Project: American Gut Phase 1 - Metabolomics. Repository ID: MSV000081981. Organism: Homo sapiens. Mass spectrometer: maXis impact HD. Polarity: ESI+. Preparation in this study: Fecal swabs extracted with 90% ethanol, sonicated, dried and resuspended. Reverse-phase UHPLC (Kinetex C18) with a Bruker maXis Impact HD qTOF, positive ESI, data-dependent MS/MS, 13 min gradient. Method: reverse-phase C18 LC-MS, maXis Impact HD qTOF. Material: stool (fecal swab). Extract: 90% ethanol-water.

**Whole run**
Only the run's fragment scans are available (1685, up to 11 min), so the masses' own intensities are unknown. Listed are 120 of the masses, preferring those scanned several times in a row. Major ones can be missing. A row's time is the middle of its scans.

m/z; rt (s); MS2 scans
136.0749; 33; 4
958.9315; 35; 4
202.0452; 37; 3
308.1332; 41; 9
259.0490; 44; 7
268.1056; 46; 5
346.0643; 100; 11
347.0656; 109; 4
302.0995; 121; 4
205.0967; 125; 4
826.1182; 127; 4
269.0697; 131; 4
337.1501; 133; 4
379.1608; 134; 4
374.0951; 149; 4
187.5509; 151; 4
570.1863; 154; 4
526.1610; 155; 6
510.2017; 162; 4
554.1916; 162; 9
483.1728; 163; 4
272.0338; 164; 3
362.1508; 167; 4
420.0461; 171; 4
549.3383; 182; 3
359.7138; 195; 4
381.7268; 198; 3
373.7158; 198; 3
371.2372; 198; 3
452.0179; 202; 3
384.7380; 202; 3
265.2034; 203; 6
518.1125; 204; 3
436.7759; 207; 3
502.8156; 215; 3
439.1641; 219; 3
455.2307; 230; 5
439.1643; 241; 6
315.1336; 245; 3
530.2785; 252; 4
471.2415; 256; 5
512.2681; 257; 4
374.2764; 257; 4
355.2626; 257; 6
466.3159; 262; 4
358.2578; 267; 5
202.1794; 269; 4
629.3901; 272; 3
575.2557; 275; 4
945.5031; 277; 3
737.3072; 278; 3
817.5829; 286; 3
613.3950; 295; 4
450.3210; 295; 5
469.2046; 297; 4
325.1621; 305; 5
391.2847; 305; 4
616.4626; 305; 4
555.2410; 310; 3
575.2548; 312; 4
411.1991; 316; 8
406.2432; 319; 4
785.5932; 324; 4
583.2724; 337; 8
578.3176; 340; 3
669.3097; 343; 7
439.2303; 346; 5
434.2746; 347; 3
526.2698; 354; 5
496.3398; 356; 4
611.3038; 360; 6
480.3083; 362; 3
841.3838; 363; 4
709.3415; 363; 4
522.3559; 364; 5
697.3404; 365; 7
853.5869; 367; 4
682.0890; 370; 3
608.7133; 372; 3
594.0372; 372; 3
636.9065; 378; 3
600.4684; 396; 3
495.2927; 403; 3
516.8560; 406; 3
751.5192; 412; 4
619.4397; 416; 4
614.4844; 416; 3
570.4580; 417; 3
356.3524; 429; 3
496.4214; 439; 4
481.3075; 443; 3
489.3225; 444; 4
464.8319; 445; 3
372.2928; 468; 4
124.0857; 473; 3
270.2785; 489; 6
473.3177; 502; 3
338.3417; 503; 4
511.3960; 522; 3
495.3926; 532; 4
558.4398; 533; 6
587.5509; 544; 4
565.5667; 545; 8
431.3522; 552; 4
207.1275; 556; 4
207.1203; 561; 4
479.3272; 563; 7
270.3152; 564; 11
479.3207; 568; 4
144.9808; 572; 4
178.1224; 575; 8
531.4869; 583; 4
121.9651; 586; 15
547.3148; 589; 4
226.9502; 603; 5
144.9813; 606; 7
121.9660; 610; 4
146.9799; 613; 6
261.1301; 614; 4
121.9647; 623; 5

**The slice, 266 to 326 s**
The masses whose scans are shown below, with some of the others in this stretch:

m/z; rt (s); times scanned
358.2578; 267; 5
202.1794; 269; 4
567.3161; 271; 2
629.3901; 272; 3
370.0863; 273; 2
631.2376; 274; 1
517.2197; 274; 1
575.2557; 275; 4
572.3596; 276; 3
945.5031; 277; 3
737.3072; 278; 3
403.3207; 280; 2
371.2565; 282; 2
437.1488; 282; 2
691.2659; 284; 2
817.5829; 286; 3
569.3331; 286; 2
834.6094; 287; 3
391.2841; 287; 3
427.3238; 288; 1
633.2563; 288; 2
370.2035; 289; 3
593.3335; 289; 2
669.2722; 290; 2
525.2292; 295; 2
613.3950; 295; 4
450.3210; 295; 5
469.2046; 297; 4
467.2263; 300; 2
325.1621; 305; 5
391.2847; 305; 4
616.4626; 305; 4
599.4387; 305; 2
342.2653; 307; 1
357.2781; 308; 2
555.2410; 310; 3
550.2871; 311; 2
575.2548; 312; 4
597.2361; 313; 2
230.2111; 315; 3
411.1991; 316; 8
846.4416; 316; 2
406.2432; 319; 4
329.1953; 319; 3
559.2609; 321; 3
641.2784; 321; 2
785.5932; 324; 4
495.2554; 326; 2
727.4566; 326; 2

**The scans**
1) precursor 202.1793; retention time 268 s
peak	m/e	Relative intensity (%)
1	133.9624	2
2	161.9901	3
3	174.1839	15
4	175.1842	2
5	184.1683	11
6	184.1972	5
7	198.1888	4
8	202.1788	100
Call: Best ion formula, uncertain: C11H24NO2+.

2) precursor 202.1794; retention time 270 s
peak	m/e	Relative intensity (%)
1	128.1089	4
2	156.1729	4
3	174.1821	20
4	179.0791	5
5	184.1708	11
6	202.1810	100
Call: Best ion formula, uncertain: C11H24NO2+.

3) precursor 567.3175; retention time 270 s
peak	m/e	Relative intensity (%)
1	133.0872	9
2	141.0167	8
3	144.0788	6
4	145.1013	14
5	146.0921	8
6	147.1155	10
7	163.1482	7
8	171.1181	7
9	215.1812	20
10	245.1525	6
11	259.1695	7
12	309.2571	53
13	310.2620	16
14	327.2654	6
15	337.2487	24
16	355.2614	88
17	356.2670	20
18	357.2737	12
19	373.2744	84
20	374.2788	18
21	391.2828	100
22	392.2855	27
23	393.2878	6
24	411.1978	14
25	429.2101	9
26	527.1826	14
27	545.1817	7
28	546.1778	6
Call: Likely formula C30H46O10 ([M+H]+, ion C30H47O10+).
Structure candidates for C30H46O10 [M+H]+, most likely first:
  CC(CCC(=O)O)C1CCC2C3CCC4CC(OC(=O)C(O)C(O)C(O)C(O)C=O)CCC4(C)C3CC(=O)C12C (in silico) 0.12
  none of these 0.88

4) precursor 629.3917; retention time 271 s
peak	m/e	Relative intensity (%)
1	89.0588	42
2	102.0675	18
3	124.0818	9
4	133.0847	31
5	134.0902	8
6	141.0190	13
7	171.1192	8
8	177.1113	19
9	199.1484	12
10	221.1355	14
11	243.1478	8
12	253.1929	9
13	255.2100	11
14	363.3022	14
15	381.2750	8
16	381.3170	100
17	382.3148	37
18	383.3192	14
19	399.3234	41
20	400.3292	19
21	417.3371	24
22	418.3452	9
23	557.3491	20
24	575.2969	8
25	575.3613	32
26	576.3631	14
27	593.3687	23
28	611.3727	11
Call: Best ion formula, uncertain: C33H57O11+. A better scan would help confirm this.

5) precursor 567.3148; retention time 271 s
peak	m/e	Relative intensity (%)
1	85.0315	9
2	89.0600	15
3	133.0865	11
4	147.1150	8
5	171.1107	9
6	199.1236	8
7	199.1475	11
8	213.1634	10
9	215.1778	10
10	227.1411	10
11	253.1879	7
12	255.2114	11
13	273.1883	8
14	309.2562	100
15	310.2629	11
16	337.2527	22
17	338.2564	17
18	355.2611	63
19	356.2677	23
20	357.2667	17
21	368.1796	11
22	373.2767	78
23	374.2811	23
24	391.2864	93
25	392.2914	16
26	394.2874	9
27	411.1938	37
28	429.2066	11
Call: Likely formula C30H46O10 ([M+H]+, ion C30H47O10+).

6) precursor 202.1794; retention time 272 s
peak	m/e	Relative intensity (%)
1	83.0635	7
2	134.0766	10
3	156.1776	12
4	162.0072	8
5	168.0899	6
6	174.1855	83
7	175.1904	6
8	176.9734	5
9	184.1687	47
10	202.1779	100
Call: Tentative formulas, best first: C11H24NO2+ 0.91. Top candidate: [M+H]+ of C11H23NO2. Precursor loses H2O to 184.1687, CO to 174.1855. Small ions: 174.1855 C10H24NO+.

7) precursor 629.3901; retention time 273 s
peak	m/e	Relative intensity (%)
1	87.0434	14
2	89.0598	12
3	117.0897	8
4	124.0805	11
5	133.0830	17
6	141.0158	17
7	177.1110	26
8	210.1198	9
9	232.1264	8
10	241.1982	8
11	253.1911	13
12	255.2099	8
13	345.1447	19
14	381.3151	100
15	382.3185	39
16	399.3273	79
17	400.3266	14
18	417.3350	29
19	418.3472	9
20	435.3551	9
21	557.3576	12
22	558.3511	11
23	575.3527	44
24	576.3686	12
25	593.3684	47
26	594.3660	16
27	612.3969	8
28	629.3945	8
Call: Composition C33H57O11+; not identified further. A better scan would help confirm this.

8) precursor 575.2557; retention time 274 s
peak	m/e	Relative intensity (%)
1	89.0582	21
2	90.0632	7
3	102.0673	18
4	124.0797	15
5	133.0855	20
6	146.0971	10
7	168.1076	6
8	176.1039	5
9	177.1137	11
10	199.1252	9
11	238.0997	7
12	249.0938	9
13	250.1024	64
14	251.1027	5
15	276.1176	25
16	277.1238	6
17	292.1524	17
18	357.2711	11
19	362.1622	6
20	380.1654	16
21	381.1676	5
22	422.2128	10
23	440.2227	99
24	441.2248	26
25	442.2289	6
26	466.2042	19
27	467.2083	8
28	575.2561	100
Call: [M+H]+ of C33H35FN2O6; probably para-Hydroxyatorvastatin, CC(C)c1c(C(=O)Nc2ccc(O)cc2)c(-c2ccccc2)c(-c2ccc(F)cc2)n1CCC(O)CC(O)CC(=O)O or a near isomer. Class: Pyrroles.
Structure candidates for C33H35FN2O6 [M+H]+, most likely first:
  para-Hydroxyatorvastatin, CC(C)c1c(C(=O)Nc2ccc(O)cc2)c(-c2ccccc2)c(-c2ccc(F)cc2)n1CCC(O)CC(O)CC(=O)O 0.42
  ortho-Hydroxyatorvastatin, CC(C)c1c(C(=O)Nc2ccccc2O)c(-c2ccccc2)c(-c2ccc(F)cc2)n1CCC(O)CC(O)CC(=O)O 0.12
  none of these 0.46

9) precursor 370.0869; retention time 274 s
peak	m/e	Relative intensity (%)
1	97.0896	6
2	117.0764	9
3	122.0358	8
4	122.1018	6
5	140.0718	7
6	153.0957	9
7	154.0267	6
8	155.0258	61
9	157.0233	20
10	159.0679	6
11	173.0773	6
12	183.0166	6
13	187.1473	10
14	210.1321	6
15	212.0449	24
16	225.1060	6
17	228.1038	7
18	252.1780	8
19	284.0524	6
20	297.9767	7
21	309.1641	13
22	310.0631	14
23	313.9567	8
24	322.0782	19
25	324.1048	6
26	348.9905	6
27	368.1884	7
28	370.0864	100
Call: Best ion formula, uncertain: C17H21ClNO4S+.

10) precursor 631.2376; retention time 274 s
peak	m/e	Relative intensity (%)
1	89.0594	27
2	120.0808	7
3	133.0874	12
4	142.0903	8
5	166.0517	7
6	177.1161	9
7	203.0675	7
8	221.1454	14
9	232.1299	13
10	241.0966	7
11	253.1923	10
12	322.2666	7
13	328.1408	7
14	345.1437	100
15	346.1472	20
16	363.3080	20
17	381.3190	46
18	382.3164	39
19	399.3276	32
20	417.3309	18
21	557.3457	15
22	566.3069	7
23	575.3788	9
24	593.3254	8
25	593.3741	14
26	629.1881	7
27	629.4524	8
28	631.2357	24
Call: Small ions: 120.0808 C8H10N+, 89.0594 C4H9O2+. Possible markers: 89.0594 (polyethylene glycol unit).

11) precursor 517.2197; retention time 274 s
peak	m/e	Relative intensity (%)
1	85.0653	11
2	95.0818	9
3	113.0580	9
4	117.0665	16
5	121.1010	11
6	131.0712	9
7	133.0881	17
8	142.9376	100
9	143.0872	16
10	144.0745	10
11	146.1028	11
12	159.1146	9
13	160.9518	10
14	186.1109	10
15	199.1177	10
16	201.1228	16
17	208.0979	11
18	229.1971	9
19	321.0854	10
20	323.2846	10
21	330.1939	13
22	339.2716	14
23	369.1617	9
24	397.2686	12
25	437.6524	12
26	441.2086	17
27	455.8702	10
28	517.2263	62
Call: Small ions: 121.1010 C9H13+, 85.0653 C5H9O+.

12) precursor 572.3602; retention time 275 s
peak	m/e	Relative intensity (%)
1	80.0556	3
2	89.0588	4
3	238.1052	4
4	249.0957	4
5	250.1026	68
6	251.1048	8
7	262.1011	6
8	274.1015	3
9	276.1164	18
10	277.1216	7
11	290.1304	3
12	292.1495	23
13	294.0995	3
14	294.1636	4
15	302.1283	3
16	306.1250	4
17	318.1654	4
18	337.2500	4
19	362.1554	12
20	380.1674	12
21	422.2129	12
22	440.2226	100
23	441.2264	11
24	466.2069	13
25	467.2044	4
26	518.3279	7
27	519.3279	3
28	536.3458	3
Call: Best ion formula, uncertain: C33H50NO7+. A better scan would help confirm this.

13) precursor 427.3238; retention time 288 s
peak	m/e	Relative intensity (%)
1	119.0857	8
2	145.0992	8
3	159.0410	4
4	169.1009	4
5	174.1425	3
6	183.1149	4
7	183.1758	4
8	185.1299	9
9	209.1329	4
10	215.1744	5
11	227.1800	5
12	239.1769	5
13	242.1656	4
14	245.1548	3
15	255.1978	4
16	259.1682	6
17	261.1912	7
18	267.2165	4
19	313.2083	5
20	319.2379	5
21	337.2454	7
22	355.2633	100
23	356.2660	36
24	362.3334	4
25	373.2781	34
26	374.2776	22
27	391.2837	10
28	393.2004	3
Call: Tentatively cholic acid, CC(CCC(=O)O)C1CCC2C3C(O)CC4CC(O)CCC4(C)C3CC(O)C12C or a related isomer (C24H40O5, [M+NH4]+). What was isolated is the M+1 isotope of that ion.

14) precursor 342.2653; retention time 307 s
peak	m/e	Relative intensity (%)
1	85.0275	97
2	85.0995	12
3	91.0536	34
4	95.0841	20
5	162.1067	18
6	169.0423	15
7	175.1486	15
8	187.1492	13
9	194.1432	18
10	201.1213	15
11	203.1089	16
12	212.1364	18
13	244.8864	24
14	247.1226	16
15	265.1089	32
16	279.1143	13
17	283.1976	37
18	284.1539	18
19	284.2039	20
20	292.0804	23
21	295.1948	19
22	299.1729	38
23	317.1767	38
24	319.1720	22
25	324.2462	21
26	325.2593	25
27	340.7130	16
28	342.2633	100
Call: Best ion formula, uncertain: C19H36NO4+. A better scan would help confirm this. Some main peaks are unassigned, so the spectrum may be mixed.

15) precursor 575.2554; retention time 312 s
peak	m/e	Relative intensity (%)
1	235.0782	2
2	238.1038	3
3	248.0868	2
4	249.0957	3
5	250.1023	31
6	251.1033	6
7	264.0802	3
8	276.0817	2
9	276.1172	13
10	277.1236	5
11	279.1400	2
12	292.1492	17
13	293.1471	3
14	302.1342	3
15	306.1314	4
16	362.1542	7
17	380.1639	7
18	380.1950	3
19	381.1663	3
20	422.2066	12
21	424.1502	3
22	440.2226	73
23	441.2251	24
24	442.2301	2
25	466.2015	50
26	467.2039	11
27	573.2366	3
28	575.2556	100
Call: [M+H]+ of C33H35FN2O6: para-Hydroxyatorvastatin, CC(C)c1c(C(=O)Nc2ccc(O)cc2)c(-c2ccccc2)c(-c2ccc(F)cc2)n1CCC(O)CC(O)CC(=O)O, or an isomer much like it.
Structure candidates for C33H35FN2O6 [M+H]+, most likely first:
  para-Hydroxyatorvastatin, CC(C)c1c(C(=O)Nc2ccc(O)cc2)c(-c2ccccc2)c(-c2ccc(F)cc2)n1CCC(O)CC(O)CC(=O)O 0.41
  ortho-Hydroxyatorvastatin, CC(C)c1c(C(=O)Nc2ccccc2O)c(-c2ccccc2)c(-c2ccc(F)cc2)n1CCC(O)CC(O)CC(=O)O 0.12
  none of these 0.47

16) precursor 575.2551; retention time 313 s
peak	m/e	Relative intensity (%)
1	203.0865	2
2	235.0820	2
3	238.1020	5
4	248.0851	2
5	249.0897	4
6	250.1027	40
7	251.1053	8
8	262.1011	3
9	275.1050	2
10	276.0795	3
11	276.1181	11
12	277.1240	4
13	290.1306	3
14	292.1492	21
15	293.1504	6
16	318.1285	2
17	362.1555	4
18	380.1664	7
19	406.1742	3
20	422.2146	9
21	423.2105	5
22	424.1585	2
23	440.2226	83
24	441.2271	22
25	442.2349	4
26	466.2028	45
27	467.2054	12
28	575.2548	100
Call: [M+H]+ of C33H35FN2O6: para-Hydroxyatorvastatin, CC(C)c1c(C(=O)Nc2ccc(O)cc2)c(-c2ccccc2)c(-c2ccc(F)cc2)n1CCC(O)CC(O)CC(=O)O, or an isomer much like it.
Structure candidates for C33H35FN2O6 [M+H]+, most likely first:
  para-Hydroxyatorvastatin, CC(C)c1c(C(=O)Nc2ccc(O)cc2)c(-c2ccccc2)c(-c2ccc(F)cc2)n1CCC(O)CC(O)CC(=O)O 0.41
  ortho-Hydroxyatorvastatin, CC(C)c1c(C(=O)Nc2ccccc2O)c(-c2ccccc2)c(-c2ccc(F)cc2)n1CCC(O)CC(O)CC(=O)O 0.12
  none of these 0.47

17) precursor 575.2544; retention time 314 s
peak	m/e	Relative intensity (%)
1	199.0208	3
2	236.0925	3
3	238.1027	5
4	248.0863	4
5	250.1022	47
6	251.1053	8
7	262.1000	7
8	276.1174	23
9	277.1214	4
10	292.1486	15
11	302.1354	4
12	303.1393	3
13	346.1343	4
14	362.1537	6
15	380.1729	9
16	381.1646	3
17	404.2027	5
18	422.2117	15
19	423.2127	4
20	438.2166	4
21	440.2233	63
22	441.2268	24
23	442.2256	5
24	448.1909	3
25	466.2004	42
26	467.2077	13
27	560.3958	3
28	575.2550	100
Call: [M+H]+ of C33H35FN2O6: para-Hydroxyatorvastatin, CC(C)c1c(C(=O)Nc2ccc(O)cc2)c(-c2ccccc2)c(-c2ccc(F)cc2)n1CCC(O)CC(O)CC(=O)O, or an isomer much like it.
Structure candidates for C33H35FN2O6 [M+H]+, most likely first:
  para-Hydroxyatorvastatin, CC(C)c1c(C(=O)Nc2ccc(O)cc2)c(-c2ccccc2)c(-c2ccc(F)cc2)n1CCC(O)CC(O)CC(=O)O 0.40
  ortho-Hydroxyatorvastatin, CC(C)c1c(C(=O)Nc2ccccc2O)c(-c2ccccc2)c(-c2ccc(F)cc2)n1CCC(O)CC(O)CC(=O)O 0.12
  none of these 0.48

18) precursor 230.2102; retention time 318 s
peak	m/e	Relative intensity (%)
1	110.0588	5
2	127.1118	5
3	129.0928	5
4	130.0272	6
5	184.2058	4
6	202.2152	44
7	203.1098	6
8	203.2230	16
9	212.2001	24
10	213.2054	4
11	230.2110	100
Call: Likely formula C13H27NO2 ([M+H]+, ion C13H28NO2+).

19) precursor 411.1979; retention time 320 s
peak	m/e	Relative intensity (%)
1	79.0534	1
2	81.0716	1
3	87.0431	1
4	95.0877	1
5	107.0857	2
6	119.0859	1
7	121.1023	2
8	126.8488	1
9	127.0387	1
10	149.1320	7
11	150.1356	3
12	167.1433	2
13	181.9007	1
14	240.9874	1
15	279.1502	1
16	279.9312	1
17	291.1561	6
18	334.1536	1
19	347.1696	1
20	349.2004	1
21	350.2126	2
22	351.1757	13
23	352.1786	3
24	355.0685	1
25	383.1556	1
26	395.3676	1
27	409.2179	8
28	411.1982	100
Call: Likely formula C19H32O8 ([M+Na]+, ion C19H32NaO8+).

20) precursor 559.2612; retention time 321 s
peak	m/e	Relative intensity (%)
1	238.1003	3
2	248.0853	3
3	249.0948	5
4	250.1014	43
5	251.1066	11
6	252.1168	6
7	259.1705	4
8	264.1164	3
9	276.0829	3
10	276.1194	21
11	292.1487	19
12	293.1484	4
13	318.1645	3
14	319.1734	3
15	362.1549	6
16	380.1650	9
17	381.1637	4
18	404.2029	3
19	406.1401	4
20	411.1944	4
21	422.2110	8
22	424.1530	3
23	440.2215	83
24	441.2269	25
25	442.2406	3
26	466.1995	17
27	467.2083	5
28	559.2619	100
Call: Likely formula C33H35FN2O5 ([M+H]+, ion C33H36FN2O5+). Class: Pyrroles.

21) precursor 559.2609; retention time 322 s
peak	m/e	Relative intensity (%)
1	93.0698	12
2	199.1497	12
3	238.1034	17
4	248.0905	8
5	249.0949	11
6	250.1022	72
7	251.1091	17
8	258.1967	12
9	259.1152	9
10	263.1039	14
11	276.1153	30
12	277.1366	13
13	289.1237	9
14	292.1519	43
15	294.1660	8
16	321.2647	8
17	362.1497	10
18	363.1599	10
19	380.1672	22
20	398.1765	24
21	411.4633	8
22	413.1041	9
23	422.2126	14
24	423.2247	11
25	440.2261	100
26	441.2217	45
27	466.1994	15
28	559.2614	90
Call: Likely formula C33H35FN2O5 ([M+H]+, ion C33H36FN2O5+).

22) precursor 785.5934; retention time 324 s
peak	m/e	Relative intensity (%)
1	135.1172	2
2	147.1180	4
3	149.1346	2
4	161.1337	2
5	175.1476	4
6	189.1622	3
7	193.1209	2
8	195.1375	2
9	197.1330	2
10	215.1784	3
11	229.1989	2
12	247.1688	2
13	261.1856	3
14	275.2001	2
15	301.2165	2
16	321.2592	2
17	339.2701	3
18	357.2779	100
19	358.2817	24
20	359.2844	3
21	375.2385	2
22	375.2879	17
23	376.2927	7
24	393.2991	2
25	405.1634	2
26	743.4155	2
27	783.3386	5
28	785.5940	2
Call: Composition C48H81O8+; not identified further.

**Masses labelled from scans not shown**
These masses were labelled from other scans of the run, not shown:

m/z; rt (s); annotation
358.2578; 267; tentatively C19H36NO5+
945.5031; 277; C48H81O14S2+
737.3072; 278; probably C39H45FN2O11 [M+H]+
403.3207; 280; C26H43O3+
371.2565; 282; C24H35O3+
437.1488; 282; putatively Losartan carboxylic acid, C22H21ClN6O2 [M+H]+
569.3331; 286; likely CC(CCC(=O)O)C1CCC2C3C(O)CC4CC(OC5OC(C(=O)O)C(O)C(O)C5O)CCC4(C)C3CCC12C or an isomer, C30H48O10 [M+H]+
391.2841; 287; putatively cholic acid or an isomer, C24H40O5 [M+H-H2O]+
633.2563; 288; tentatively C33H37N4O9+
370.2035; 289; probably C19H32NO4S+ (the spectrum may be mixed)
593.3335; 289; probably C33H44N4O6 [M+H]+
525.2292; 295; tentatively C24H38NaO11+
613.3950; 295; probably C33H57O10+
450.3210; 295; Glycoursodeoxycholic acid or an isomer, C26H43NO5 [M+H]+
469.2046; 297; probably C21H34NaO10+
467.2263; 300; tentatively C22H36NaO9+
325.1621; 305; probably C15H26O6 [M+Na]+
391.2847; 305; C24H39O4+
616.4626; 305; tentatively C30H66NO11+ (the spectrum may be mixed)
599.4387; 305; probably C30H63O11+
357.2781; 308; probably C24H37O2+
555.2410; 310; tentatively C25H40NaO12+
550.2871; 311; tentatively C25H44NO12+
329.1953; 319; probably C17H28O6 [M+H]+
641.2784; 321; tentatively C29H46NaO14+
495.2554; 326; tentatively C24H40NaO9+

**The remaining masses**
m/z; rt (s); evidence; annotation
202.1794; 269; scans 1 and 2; tentatively C11H24NO2+
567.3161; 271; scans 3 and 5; probably C30H46O10 [M+H]+
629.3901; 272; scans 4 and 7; tentatively C33H57O11+
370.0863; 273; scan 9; tentatively C17H21ClNO4S+
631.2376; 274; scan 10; no label
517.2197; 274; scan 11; no label
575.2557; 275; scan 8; likely para-Hydroxyatorvastatin or an isomer, C33H35FN2O6 [M+H]+
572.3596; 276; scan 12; tentatively C33H50NO7+
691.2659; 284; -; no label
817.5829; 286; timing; probably [2M+H]+ of the molecule that gives 391.2841 (putatively cholic acid or an isomer)
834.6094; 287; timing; probably [2M+NH4]+ of the molecule that gives 391.2841 (putatively cholic acid or an isomer)
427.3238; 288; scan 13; perhaps an isotope peak of C24H44NO5+
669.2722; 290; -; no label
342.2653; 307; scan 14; tentatively C19H36NO4+ (the spectrum may be mixed)
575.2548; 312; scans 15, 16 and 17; para-Hydroxyatorvastatin or an isomer, C33H35FN2O6 [M+H]+
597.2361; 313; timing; probably [M+Na]+ of the molecule that gives 575.2548 (para-Hydroxyatorvastatin or an isomer)
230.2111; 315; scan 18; probably C13H27NO2 [M+H]+
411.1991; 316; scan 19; probably C19H32O8 [M+Na]+
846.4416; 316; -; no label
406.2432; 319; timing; probably [M+NH4]+ of the molecule that gives 411.1991 (C19H32O8)
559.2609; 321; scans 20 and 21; probably C33H35FN2O5 [M+H]+
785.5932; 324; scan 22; C48H81O8+
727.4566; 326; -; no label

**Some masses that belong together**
- At 287 s, 3 masses probably come from one molecule, putatively cholic acid or an isomer (C24H40O5): 391.2841 [M+H-H2O]+, 817.5829 [2M+H]+ and 834.6094 [2M+NH4]+.
- At 312 s, 2 masses probably come from one molecule, para-Hydroxyatorvastatin or an isomer (C33H35FN2O6): 575.2548 [M+H]+ and 597.2361 [M+Na]+.
- At 316 s, 2 masses probably come from one molecule, C19H32O8: 411.1991 [M+Na]+ and 406.2432 [M+NH4]+.